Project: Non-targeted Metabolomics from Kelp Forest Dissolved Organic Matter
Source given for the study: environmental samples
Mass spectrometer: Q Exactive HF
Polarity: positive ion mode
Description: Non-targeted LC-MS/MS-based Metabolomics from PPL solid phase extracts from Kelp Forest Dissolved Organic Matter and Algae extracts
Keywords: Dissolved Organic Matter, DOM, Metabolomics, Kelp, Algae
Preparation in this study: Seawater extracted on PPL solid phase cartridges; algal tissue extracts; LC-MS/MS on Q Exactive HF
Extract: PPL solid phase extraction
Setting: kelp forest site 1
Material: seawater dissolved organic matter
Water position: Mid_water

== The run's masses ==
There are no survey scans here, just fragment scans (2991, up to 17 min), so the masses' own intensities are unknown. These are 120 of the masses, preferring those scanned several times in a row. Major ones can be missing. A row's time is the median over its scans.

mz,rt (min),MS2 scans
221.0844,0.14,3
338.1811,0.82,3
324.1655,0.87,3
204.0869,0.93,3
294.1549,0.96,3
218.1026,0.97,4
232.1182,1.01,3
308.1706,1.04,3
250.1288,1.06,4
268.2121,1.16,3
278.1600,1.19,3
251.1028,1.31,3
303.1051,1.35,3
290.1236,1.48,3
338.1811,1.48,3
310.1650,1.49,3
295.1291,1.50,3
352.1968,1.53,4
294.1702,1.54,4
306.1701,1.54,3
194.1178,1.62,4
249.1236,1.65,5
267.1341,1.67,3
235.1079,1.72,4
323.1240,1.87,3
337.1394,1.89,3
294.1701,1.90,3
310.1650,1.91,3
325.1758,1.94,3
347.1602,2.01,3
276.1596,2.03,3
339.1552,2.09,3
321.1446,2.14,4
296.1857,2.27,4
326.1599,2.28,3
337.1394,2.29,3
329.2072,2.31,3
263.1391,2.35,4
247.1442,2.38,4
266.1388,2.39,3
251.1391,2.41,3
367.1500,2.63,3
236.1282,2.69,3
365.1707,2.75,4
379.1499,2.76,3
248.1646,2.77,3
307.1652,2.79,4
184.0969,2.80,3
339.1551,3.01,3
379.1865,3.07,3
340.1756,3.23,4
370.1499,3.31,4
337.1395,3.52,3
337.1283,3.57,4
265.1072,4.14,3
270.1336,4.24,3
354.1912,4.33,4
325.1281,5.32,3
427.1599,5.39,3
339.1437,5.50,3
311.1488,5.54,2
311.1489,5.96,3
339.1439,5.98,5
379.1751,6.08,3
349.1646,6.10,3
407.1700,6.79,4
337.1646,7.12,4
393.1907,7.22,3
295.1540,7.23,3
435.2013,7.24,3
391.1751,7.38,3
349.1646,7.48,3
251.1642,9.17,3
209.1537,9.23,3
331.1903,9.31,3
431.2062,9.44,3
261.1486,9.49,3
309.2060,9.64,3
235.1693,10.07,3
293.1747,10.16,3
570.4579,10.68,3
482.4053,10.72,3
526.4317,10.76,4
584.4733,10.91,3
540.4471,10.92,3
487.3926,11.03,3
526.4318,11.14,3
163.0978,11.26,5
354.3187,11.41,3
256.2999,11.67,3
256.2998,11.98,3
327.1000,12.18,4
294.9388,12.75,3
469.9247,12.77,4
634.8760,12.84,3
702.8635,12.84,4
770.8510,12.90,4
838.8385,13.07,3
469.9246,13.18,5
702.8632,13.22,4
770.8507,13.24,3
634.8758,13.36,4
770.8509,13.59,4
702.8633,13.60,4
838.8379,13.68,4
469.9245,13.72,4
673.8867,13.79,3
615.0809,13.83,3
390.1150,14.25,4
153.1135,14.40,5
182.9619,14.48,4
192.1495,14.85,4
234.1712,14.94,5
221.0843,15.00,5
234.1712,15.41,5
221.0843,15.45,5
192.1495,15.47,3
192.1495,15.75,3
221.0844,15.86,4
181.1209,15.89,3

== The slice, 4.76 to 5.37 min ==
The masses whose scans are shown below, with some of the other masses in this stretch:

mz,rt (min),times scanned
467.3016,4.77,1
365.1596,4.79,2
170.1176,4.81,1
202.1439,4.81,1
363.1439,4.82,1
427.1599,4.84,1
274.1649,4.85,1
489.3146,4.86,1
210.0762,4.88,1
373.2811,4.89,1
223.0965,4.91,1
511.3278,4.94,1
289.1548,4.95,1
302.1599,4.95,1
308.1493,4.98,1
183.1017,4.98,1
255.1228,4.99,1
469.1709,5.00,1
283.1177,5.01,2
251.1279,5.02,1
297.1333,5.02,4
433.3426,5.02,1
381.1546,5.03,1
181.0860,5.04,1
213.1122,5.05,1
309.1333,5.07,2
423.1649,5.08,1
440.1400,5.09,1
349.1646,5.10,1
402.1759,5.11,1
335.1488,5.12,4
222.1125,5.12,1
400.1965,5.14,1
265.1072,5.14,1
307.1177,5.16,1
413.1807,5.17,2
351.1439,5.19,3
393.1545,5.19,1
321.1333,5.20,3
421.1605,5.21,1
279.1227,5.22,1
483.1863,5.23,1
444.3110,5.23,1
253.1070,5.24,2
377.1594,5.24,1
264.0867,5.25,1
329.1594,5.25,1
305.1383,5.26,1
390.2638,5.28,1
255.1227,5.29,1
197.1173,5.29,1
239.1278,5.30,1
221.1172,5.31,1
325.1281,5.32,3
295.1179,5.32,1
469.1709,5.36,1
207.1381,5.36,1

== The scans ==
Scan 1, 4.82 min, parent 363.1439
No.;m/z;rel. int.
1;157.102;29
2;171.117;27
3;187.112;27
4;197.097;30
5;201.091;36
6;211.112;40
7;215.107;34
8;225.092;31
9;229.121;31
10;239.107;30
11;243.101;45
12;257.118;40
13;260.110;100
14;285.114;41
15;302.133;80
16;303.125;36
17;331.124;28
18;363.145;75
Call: Ion formula C19H23O7+; adduct and structure open. Estimated probability 0.95.
Fragment ions: 363.145 C19H23O7+ precursor; 285.114 C17H17O4+; 257.118 C16H17O3+; 239.107 C16H15O2+; 225.092 C15H13O2+; 215.107 C14H15O2+; 211.112 C15H15O+; 201.091 C13H13O2+; 197.097 C14H13O+; 187.112 C13H15O+; 171.117 C13H15+; 157.102 C12H13+

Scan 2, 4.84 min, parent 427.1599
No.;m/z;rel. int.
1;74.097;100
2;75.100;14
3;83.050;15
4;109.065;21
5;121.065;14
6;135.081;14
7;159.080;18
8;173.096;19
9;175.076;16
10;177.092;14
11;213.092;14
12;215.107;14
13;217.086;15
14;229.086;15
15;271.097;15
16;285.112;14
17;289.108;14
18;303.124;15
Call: Tentative composition C20H27O10+. Estimated probability 0.57.
Fragment ions: 303.124 C17H19O5+; 289.108 C16H17O5+; 229.086 C14H13O3+; 217.086 C13H13O3+; 215.107 C14H15O2+; 213.092 C14H13O2+; 177.092 C11H13O2+; 175.076 C11H11O2+; 173.096 C12H13O+; 159.080 C11H11O+; 135.081 C9H11O+; 121.065 C8H9O+; 109.065 C7H9O+; 83.050 C5H7O+

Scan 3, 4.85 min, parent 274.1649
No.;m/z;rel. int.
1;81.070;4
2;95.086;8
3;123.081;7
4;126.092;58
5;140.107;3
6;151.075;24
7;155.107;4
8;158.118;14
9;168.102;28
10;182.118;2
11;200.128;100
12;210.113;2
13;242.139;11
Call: Likely formula C13H23NO5 ([M+H]+, ion C13H24NO5+). Estimated probability 0.73.
Fragment ions: 242.139 C12H20NO4+; 200.128 C10H18NO3+; 168.102 C9H14NO2+; 158.118 C8H16NO2+; 155.107 C9H15O2+; 126.092 C7H12NO+; 123.081 C8H11O+; 95.086 C7H11+

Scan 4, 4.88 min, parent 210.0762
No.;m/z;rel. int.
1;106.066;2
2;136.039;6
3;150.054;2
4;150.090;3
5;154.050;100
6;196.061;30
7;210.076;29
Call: Ion formula C10H12NO4+; adduct and structure open. Estimated probability 1.00.
Fragment ions: 210.076 C10H12NO4+ precursor; 196.061 C9H10NO4+; 154.050 C7H8NO3+; 136.039 C7H6NO2+

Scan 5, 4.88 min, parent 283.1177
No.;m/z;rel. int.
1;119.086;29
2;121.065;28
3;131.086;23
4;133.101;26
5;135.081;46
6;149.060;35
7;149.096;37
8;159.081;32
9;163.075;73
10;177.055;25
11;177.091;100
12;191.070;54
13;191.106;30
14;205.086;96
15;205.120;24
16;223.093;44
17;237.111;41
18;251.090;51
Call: Likely formula C14H18O6 ([M+H]+, ion C14H19O6+). Estimated probability 0.86.
Fragment ions: 205.086 C12H13O3+; 191.106 C12H15O2+; 191.070 C11H11O3+; 177.091 C11H13O2+; 177.055 C10H9O3+; 163.075 C10H11O2+; 159.081 C11H11O+; 149.096 C10H13O+; 149.060 C9H9O2+; 135.081 C9H11O+; 133.101 C10H13+; 131.086 C10H11+; 121.065 C8H9O+; 119.086 C9H11+

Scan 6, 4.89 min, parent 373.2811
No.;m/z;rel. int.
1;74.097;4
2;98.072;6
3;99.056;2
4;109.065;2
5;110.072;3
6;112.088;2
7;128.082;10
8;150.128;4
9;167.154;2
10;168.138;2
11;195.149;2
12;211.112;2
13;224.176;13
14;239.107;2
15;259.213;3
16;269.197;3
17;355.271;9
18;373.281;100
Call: Likely formula C18H36N4O4 ([M+H]+, ion C18H37N4O4+). Estimated probability 0.77.
Fragment ions: 373.281 C18H37N4O4+ precursor; 355.271 C18H35N4O3+; 259.213 C12H27N4O2+; 224.176 C12H22N3O+; 195.149 C11H19N2O+; 168.138 C10H18NO+; 167.154 C10H19N2+; 150.128 C10H16N+; 128.082 C5H10N3O+; 112.088 C5H10N3+; 110.072 C5H8N3+; 109.065 C7H9O+; 99.056 C4H7N2O+; 98.072 C4H8N3+; 74.097 C4H12N+

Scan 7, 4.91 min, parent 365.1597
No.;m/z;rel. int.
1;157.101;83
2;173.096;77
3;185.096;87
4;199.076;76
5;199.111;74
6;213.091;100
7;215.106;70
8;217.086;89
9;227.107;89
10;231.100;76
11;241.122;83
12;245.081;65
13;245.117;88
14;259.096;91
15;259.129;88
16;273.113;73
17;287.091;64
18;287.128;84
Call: Likely formula C19H24O7 ([M+H]+, ion C19H25O7+). Estimated probability 0.94.
Fragment ions: 287.128 C17H19O4+; 273.113 C16H17O4+; 245.117 C15H17O3+; 245.081 C14H13O4+; 241.122 C16H17O2+; 227.107 C15H15O2+; 217.086 C13H13O3+; 215.106 C14H15O2+; 213.091 C14H13O2+; 199.111 C14H15O+; 199.076 C13H11O2+; 185.096 C13H13O+; 173.096 C12H13O+; 157.101 C12H13+

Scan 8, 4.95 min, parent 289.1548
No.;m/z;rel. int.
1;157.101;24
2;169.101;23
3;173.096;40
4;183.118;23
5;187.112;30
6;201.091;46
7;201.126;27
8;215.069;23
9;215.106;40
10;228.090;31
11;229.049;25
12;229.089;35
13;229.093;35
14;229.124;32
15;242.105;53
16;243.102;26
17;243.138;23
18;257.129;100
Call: Mass differences fit CH4O to 257.129.

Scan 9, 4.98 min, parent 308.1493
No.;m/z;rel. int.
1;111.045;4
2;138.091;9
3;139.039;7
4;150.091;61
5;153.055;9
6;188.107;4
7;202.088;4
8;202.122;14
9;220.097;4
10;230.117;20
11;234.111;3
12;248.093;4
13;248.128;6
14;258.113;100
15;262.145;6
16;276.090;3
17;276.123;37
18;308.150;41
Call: Likely formula C16H21NO5 ([M+H]+, ion C16H22NO5+). Estimated probability 0.91.
Fragment ions: 308.150 C16H22NO5+ precursor; 276.123 C15H18NO4+; 262.145 C15H20NO3+; 258.113 C15H16NO3+; 248.128 C14H18NO3+; 248.093 C13H14NO4+; 230.117 C14H16NO2+; 202.122 C13H16NO+; 188.107 C12H14NO+; 153.055 C8H9O3+; 150.091 C9H12NO+; 139.039 C7H7O3+; 138.091 C8H12NO+

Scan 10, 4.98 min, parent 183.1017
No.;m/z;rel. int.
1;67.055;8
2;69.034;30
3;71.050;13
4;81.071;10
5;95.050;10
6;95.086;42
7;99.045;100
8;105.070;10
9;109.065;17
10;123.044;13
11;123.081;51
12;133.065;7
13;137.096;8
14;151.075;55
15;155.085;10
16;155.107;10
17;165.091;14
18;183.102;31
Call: Ion formula C10H15O3+; adduct and structure open. Estimated probability 1.00.
Fragment ions: 183.102 C10H15O3+ precursor; 165.091 C10H13O2+; 155.107 C9H15O2+; 151.075 C9H11O2+; 137.096 C9H13O+; 133.065 C9H9O+; 123.081 C8H11O+; 123.044 C7H7O2+; 109.065 C7H9O+; 105.070 C8H9+; 99.045 C5H7O2+; 95.086 C7H11+; 95.050 C6H7O+; 81.071 C6H9+; 71.050 C4H7O+; 69.034 C4H5O+; 67.055 C5H7+

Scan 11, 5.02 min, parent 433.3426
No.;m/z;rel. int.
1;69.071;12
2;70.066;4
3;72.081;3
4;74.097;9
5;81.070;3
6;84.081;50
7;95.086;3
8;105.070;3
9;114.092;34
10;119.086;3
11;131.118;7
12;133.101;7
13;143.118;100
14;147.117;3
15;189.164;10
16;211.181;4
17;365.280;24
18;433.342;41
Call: Ion formula C26H45N2O3+; adduct and structure open. Estimated probability 0.97.
Fragment ions: 433.342 C26H45N2O3+ precursor; 365.280 C21H37N2O3+; 189.164 C14H21+; 143.118 C7H15N2O+; 133.101 C10H13+; 131.118 C6H15N2O+; 114.092 C6H12NO+; 84.081 C5H10N+; 74.097 C4H12N+; 70.066 C4H8N+; 69.071 C5H9+

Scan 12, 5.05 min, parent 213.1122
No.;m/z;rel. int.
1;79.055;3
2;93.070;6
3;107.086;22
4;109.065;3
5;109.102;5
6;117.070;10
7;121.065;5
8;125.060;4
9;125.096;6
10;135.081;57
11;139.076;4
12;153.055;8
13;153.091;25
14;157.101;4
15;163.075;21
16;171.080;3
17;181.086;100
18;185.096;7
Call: Ion formula C11H17O4+; adduct and structure open. Estimated probability 1.00.
Fragment ions: 181.086 C10H13O3+; 163.075 C10H11O2+; 153.091 C9H13O2+; 153.055 C8H9O3+; 139.076 C8H11O2+; 135.081 C9H11O+; 125.096 C8H13O+; 125.060 C7H9O2+; 121.065 C8H9O+; 117.070 C9H9+; 109.102 C8H13+; 107.086 C8H11+; 93.070 C7H9+

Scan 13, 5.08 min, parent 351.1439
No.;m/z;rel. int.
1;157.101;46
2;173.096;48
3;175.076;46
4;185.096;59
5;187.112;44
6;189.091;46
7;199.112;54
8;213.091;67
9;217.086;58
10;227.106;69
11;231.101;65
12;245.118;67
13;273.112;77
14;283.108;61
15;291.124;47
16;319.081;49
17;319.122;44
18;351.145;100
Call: Likely formula C18H22O7 ([M+H]+, ion C18H23O7+). Estimated probability 0.86.
Fragment ions: 351.145 C18H23O7+ precursor; 291.124 C16H19O5+; 273.112 C16H17O4+; 245.118 C15H17O3+; 227.106 C15H15O2+; 217.086 C13H13O3+; 213.091 C14H13O2+; 199.112 C14H15O+; 189.091 C12H13O2+; 187.112 C13H15O+; 185.096 C13H13O+; 175.076 C11H11O2+; 173.096 C12H13O+; 157.101 C12H13+

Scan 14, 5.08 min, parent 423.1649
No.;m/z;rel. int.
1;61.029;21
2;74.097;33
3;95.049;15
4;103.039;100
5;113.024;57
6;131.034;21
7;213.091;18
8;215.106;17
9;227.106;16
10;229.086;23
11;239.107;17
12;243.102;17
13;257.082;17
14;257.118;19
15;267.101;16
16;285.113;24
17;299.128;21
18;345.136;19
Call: Likely formula C21H26O9 ([M+H]+, ion C21H27O9+). Estimated probability 0.91.
Fragment ions: 299.128 C18H19O4+; 285.113 C17H17O4+; 257.118 C16H17O3+; 257.082 C15H13O4+; 243.102 C15H15O3+; 239.107 C16H15O2+; 229.086 C14H13O3+; 227.106 C15H15O2+; 215.106 C14H15O2+; 213.091 C14H13O2+; 131.034 C5H7O4+; 113.024 C5H5O3+; 103.039 C4H7O3+; 95.049 C6H7O+; 61.029 C2H5O2+

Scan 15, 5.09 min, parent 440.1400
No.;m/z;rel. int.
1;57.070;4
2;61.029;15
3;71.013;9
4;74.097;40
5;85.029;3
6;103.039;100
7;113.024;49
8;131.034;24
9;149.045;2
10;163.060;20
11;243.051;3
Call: Ion formula C16H26NO13+; adduct and structure open. Estimated probability 0.97.
Fragment ions: 163.060 C6H11O5+; 131.034 C5H7O4+; 113.024 C5H5O3+; 103.039 C4H7O3+; 71.013 C3H3O2+; 61.029 C2H5O2+

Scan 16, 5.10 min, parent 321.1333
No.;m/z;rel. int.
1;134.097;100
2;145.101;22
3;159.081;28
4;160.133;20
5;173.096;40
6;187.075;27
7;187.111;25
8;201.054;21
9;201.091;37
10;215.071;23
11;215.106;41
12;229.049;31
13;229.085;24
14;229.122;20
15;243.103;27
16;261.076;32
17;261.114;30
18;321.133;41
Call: Likely formula C17H20O6 ([M+H]+, ion C17H21O6+). Estimated probability 0.73.
Fragment ions: 321.133 C17H21O6+ precursor; 261.114 C15H17O4+; 261.076 C14H13O5+; 243.103 C15H15O3+; 229.122 C15H17O2+; 215.106 C14H15O2+; 215.071 C13H11O3+; 201.054 C12H9O3+; 187.111 C13H15O+; 187.075 C12H11O2+; 173.096 C12H13O+; 159.081 C11H11O+; 145.101 C11H13+

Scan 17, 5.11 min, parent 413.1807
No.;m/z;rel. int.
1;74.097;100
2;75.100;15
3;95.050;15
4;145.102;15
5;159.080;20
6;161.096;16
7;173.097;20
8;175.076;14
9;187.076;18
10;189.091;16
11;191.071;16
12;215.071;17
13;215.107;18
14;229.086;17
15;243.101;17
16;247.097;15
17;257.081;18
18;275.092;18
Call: Tentative composition C20H29O9+. Estimated probability 0.57.
Fragment ions: 247.097 C14H15O4+; 215.107 C14H15O2+; 215.071 C13H11O3+; 191.071 C11H11O3+; 189.091 C12H13O2+; 187.076 C12H11O2+; 175.076 C11H11O2+; 173.097 C12H13O+; 161.096 C11H13O+; 159.080 C11H11O+; 145.102 C11H13+; 95.050 C6H7O+

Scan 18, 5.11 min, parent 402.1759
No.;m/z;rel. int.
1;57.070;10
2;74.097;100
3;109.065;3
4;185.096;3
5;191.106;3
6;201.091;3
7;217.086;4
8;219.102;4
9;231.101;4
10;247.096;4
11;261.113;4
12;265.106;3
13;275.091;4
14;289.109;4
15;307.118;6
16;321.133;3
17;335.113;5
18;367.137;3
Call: Tentative composition C18H28NO9+. Estimated probability 0.58.
Fragment ions: 335.113 C17H19O7+; 307.118 C16H19O6+; 275.091 C15H15O5+; 219.102 C13H15O3+; 74.097 C4H12N+; 57.070 C4H9+

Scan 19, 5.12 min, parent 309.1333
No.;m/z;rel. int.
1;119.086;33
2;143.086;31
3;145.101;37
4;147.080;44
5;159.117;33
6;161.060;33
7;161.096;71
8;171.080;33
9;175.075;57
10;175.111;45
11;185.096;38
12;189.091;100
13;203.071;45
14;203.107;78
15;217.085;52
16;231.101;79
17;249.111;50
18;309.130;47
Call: Likely formula C16H20O6 ([M+H]+, ion C16H21O6+). Estimated probability 0.86.
Fragment ions: 203.107 C13H15O2+; 203.071 C12H11O3+; 189.091 C12H13O2+; 185.096 C13H13O+; 175.111 C12H15O+; 175.075 C11H11O2+; 171.080 C12H11O+; 161.096 C11H13O+; 161.060 C10H9O2+; 159.117 C12H15+; 147.080 C10H11O+; 145.101 C11H13+; 143.086 C11H11+; 119.086 C9H11+

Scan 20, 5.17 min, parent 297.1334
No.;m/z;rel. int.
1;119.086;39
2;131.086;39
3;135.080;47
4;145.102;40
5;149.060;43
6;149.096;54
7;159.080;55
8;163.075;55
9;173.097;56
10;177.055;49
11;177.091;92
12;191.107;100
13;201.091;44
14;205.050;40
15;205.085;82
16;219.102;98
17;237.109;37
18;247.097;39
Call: Likely formula C15H20O6 ([M+H]+, ion C15H21O6+). Estimated probability 0.78.
Fragment ions: 247.097 C14H15O4+; 219.102 C13H15O3+; 201.091 C13H13O2+; 191.107 C12H15O2+; 177.091 C11H13O2+; 177.055 C10H9O3+; 173.097 C12H13O+; 163.075 C10H11O2+; 159.080 C11H11O+; 149.096 C10H13O+; 149.060 C9H9O2+; 145.102 C11H13+; 135.080 C9H11O+; 131.086 C10H11+; 119.086 C9H11+

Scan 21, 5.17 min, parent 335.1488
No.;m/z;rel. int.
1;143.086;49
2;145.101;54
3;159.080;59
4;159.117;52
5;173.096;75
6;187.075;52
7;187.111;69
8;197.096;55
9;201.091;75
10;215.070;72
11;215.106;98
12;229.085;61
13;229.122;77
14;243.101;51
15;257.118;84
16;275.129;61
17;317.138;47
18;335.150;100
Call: Ion formula C18H23O6+; adduct and structure open. Estimated probability 1.00.
Fragment ions: 335.150 C18H23O6+ precursor; 317.138 C18H21O5+; 275.129 C16H19O4+; 257.118 C16H17O3+; 229.122 C15H17O2+; 215.070 C13H11O3+; 201.091 C13H13O2+; 197.096 C14H13O+; 187.111 C13H15O+; 187.075 C12H11O2+; 173.096 C12H13O+; 159.117 C12H15+; 159.080 C11H11O+; 145.101 C11H13+; 143.086 C11H11+

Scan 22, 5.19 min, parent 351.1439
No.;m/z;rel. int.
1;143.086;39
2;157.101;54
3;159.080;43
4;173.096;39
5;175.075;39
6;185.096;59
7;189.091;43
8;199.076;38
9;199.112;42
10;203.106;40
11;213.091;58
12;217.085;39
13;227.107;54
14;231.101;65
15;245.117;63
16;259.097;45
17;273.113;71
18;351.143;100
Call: Likely formula C18H22O7 ([M+H]+, ion C18H23O7+). Estimated probability 0.88.
Fragment ions: 351.143 C18H23O7+ precursor; 273.113 C16H17O4+; 259.097 C15H15O4+; 245.117 C15H17O3+; 227.107 C15H15O2+; 213.091 C14H13O2+; 199.112 C14H15O+; 199.076 C13H11O2+; 189.091 C12H13O2+; 185.096 C13H13O+; 175.075 C11H11O2+; 173.096 C12H13O+; 159.080 C11H11O+; 157.101 C12H13+; 143.086 C11H11+

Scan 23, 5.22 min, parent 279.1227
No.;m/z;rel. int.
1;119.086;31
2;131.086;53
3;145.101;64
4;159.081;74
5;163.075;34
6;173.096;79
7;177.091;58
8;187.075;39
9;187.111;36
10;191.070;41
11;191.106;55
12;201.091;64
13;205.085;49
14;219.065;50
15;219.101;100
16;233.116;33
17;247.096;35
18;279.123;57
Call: Ion formula C15H19O5+; adduct and structure open. Estimated probability 1.00.
Fragment ions: 279.123 C15H19O5+ precursor; 201.091 C13H13O2+; 191.106 C12H15O2+; 191.070 C11H11O3+; 187.111 C13H15O+; 187.075 C12H11O2+; 177.091 C11H13O2+; 173.096 C12H13O+; 163.075 C10H11O2+; 159.081 C11H11O+; 145.101 C11H13+; 131.086 C10H11+; 119.086 C9H11+

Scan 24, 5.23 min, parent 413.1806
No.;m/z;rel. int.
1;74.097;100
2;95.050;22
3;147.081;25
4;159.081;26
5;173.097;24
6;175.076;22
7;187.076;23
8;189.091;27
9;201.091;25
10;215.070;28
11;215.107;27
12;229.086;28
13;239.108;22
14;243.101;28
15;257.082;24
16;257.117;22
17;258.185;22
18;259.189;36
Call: Tentative composition C20H29O9+. Estimated probability 0.54.
Fragment ions: 215.107 C14H15O2+; 215.070 C13H11O3+; 201.091 C13H13O2+; 189.091 C12H13O2+; 187.076 C12H11O2+; 175.076 C11H11O2+; 173.097 C12H13O+; 159.081 C11H11O+; 147.081 C10H11O+; 95.050 C6H7O+

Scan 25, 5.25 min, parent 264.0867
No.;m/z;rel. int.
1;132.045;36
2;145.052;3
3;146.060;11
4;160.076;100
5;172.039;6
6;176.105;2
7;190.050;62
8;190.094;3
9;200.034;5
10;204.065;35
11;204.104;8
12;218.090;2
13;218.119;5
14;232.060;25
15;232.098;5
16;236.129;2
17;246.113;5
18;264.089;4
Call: Ion formula C13H14NO5+; adduct and structure open. Estimated probability 1.00.
Fragment ions: 264.089 C13H14NO5+ precursor; 232.060 C12H10NO4+; 204.065 C11H10NO3+; 200.034 C11H6NO3+; 190.050 C10H8NO3+; 172.039 C10H6NO2+; 160.076 C10H10NO+; 146.060 C9H8NO+; 132.045 C8H6NO+

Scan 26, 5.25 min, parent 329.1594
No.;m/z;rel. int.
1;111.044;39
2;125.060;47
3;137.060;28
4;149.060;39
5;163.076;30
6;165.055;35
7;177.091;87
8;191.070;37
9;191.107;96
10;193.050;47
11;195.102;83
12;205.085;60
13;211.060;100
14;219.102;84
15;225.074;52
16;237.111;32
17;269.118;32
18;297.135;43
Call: Likely formula C16H24O7 ([M+H]+, ion C16H25O7+). Estimated probability 0.84.
Fragment ions: 297.135 C15H21O6+; 219.102 C13H15O3+; 195.102 C11H15O3+; 191.107 C12H15O2+; 177.091 C11H13O2+; 165.055 C9H9O3+; 163.076 C10H11O2+; 149.060 C9H9O2+; 137.060 C8H9O2+; 125.060 C7H9O2+; 111.044 C6H7O2+

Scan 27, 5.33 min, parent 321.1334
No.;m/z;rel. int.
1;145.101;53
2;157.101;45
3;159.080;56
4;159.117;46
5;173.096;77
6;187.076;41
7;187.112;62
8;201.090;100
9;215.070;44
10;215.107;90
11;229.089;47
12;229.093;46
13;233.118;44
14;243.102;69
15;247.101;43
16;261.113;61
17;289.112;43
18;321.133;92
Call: Ion formula C17H21O6+; adduct and structure open. Estimated probability 1.00.
Fragment ions: 321.133 C17H21O6+ precursor; 261.113 C15H17O4+; 243.102 C15H15O3+; 233.118 C14H17O3+; 215.107 C14H15O2+; 215.070 C13H11O3+; 187.112 C13H15O+; 187.076 C12H11O2+; 173.096 C12H13O+; 159.117 C12H15+; 159.080 C11H11O+; 157.101 C12H13+; 145.101 C11H13+

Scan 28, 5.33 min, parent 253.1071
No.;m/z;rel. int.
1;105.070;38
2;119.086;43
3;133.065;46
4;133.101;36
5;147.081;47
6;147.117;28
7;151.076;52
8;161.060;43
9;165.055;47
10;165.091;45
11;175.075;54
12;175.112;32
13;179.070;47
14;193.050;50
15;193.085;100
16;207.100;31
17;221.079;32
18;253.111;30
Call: Ion formula C13H17O5+; adduct and structure open. Estimated probability 1.00.
Fragment ions: 193.050 C10H9O4+; 179.070 C10H11O3+; 175.112 C12H15O+; 175.075 C11H11O2+; 165.091 C10H13O2+; 165.055 C9H9O3+; 161.060 C10H9O2+; 151.076 C9H11O2+; 147.117 C11H15+; 147.081 C10H11O+; 133.101 C10H13+; 133.065 C9H9O+; 119.086 C9H11+; 105.070 C8H9+

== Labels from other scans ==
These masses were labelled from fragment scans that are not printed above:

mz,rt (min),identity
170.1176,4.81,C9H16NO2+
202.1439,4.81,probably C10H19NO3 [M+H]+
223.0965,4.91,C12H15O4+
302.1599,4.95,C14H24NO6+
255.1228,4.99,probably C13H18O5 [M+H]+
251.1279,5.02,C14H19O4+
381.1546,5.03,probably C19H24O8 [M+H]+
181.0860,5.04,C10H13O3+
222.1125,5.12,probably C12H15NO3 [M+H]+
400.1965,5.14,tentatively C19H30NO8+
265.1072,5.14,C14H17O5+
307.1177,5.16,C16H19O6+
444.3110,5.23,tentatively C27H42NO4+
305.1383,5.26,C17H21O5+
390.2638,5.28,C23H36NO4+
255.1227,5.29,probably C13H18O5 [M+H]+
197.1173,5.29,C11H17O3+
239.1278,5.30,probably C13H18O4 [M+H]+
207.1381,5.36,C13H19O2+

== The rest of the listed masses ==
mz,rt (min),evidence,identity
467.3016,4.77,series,"probably an ethoxylated polymer, one of a series with steps of C2H4O"
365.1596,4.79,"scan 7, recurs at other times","probably C19H24O7 [M+H]+ (perhaps background, or a peak's tail)"
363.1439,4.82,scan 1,C19H23O7+
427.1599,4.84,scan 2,tentatively C20H27O10+
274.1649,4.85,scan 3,probably C13H23NO5 [M+H]+
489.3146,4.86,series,"probably an ethoxylated polymer, one of a series with steps of C2H4O"
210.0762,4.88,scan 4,C10H12NO4+
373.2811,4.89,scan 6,probably C18H36N4O4 [M+H]+
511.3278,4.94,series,"probably an ethoxylated polymer, one of a series with steps of C2H4O"
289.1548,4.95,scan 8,unknown
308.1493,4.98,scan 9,probably C16H21NO5 [M+H]+
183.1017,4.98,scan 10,C10H15O3+
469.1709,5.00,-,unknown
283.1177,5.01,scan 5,probably C14H18O6 [M+H]+
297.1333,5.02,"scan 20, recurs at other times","probably C15H20O6 [M+H]+ (perhaps background, or a peak's tail)"
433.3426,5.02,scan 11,C26H45N2O3+
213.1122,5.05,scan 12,C11H17O4+
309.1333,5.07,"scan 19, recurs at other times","probably C16H20O6 [M+H]+ (perhaps background, or a peak's tail)"
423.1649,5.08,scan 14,probably C21H26O9 [M+H]+
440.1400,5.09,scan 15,C16H26NO13+
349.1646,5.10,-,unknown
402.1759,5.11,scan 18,tentatively C18H28NO9+
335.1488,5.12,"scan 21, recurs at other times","C18H23O6+ (perhaps background, or a peak's tail)"
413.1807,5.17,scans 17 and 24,tentatively C20H29O9+
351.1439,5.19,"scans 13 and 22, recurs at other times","probably C18H22O7 [M+H]+ (perhaps background, or a peak's tail)"
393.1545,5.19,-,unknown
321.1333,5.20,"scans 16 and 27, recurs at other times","probably C17H20O6 [M+H]+ (perhaps background, or a peak's tail)"
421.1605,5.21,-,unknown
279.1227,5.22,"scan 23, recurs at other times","C15H19O5+ (perhaps background, or a peak's tail)"
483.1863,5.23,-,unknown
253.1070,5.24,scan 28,C13H17O5+
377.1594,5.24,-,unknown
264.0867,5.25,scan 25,C13H14NO5+
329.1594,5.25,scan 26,probably C16H24O7 [M+H]+
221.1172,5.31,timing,probably [M+H-H2O]+ of the molecule that gives 239.1278 (C13H18O4)
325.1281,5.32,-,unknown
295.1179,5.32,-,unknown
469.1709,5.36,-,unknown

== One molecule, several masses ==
- At 5.30 min, 2 masses probably come from one molecule, C13H18O4: 239.1278 [M+H]+ and 221.1172 [M+H-H2O]+.